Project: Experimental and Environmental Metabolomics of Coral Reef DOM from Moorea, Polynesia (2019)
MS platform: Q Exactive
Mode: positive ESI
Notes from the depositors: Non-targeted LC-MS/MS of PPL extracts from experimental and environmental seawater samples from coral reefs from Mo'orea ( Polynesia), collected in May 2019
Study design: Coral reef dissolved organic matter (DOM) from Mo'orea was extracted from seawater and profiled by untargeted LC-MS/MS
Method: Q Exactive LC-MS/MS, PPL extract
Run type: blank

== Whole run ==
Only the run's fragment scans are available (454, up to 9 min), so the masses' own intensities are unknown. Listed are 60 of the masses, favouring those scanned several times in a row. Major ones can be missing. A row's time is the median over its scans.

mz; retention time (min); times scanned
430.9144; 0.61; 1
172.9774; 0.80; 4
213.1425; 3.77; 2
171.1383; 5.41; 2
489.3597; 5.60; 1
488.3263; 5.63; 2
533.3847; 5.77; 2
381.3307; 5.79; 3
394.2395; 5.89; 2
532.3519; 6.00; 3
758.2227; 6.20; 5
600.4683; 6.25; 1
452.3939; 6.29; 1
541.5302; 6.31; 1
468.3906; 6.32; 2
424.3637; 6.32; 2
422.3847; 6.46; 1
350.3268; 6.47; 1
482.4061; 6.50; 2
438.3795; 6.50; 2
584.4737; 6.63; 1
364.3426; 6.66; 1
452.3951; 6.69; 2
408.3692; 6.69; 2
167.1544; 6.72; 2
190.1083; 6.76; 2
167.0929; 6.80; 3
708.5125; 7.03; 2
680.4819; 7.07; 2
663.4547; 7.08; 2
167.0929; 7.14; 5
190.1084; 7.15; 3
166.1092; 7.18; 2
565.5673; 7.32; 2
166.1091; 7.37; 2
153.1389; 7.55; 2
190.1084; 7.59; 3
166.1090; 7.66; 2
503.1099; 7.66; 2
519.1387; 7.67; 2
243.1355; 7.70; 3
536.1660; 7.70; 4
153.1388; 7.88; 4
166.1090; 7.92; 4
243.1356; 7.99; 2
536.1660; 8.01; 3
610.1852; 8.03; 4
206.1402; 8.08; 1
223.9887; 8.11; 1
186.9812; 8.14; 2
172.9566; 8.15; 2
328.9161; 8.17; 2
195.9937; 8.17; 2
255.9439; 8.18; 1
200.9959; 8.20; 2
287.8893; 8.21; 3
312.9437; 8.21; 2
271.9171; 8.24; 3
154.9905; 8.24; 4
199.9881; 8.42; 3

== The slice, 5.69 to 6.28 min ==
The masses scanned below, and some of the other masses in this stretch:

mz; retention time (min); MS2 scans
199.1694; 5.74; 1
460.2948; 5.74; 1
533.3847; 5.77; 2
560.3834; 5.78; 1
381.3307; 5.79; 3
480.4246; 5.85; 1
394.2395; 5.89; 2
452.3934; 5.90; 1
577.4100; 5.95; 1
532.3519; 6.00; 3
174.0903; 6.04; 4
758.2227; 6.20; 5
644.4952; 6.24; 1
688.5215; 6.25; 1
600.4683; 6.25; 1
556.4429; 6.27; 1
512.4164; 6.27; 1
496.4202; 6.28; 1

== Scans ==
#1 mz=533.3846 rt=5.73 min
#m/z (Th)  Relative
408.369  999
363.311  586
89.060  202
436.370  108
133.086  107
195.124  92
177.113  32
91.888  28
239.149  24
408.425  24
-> Low-mass fragments fit 133.086 C6H13O3+, 89.060 C4H9O2+.

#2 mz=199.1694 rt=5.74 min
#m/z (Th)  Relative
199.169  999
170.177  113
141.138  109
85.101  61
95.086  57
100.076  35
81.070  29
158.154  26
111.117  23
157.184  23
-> Best ion formula, uncertain: C12H23O2+.

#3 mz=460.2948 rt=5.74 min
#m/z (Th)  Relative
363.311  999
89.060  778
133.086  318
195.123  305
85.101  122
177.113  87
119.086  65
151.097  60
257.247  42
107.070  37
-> Likely CCCCCCCCCCCCOCCOCCOCCOCCOS(=O)(=O)O or a close isomer (C20H42O8S, [M+NH4]+). Estimated probability 0.75.

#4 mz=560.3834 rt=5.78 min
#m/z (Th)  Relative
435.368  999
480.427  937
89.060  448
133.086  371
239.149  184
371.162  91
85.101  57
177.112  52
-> Mass differences fit SO3 to 480.427. Low-mass fragments fit 133.086 C6H13O3+, 89.060 C4H9O2+, 85.101 C6H13+.

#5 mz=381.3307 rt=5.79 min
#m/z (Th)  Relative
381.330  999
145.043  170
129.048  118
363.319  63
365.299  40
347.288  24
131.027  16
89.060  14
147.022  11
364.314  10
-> Mass differences fit H2O to 363.319. Low-mass fragments fit 89.060 C4H9O2+.

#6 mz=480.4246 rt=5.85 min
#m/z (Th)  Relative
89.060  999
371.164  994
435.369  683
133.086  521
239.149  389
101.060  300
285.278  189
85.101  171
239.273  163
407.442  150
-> Low-mass fragments fit 133.086 C6H13O3+, 101.060 C5H9O2+, 89.060 C4H9O2+, 85.101 C6H13+.

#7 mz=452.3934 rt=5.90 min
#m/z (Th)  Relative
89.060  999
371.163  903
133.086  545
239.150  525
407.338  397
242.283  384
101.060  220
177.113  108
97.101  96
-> Assigned product ions: 407.338 C22H47O6+, 239.150 C10H23O6+. Tentatively CCCCCCCCCCCCCCOCCOCCOCCOCCOCCO or a related isomer (C24H50O6, [M+NH4]+). Estimated probability 0.68. Class: Organooxygen compounds.

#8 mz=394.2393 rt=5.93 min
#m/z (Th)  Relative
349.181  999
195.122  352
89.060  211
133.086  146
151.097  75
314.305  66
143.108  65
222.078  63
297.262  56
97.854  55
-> Mass differences fit C2H7N to 349.181. Low-mass fragments fit 151.097 C6H15O4+, 133.086 C6H13O3+, 89.060 C4H9O2+.

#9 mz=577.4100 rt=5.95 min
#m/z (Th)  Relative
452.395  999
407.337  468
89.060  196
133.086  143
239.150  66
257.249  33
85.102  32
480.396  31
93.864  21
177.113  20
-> Low-mass fragments fit 133.086 C6H13O3+, 89.060 C4H9O2+.

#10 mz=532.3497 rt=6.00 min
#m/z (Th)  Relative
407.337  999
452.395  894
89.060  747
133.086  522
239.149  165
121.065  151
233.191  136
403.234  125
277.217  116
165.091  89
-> Low-mass fragments fit 165.091 C10H13O2+, 133.086 C6H13O3+, 121.065 C8H9O+, 89.060 C4H9O2+.

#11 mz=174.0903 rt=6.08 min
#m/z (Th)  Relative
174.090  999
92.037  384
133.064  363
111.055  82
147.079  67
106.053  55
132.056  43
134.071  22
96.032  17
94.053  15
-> Mass differences fit HCN to 147.079. Low-mass fragments fit 134.071 C7H8N3+, 132.056 C7H6N3+.

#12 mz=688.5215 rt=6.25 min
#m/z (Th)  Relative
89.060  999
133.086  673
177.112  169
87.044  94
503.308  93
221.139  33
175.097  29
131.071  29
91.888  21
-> Assigned product ions: 177.112 C8H17O4+, 133.086 C6H13O3+, 89.060 C4H9O2+, 87.044 C4H7O2+. Likely formula C34H70O12 ([M+NH4]+, ion C34H74NO12+). Estimated probability 0.89.
Structure candidates for C34H70O12 [M+NH4]+, most likely first: CCCCCCCCCCCCOCCOCCOCCOCCOCCOCCOCCOCCOCCOCCOCCO: 36%; CCCCCCCCCCC(C)OCCOCCOCCOCCOCCOCCOCCOCCOCCOCCOCCO (in silico): 4%; other: 60%

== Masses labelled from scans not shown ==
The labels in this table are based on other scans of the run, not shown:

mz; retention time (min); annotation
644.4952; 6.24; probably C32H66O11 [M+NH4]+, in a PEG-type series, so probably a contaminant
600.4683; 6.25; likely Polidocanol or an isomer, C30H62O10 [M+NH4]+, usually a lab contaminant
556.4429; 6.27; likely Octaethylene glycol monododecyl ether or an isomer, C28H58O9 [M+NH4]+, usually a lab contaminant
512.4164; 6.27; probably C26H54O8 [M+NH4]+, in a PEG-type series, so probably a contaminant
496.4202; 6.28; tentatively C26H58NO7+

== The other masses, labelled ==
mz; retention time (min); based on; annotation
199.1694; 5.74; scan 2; tentatively C12H23O2+
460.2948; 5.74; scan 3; likely CCCCCCCCCCCCOCCOCCOCCOCCOS(=O)(=O)O or an isomer, C20H42O8S [M+NH4]+, usually a lab contaminant
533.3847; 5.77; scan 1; no label
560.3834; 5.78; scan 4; no label
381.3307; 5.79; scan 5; no label
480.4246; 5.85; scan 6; no label
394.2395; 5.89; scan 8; no label
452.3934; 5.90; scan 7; tentatively CCCCCCCCCCCCCCOCCOCCOCCOCCOCCO or an isomer, C24H50O6 [M+NH4]+, usually a lab contaminant
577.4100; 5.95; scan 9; no label
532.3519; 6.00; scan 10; no label
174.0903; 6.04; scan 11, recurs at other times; no label (perhaps background, or a peak's tail)
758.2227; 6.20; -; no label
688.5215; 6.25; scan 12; probably C34H70O12 [M+NH4]+, in a PEG-type series, so probably a contaminant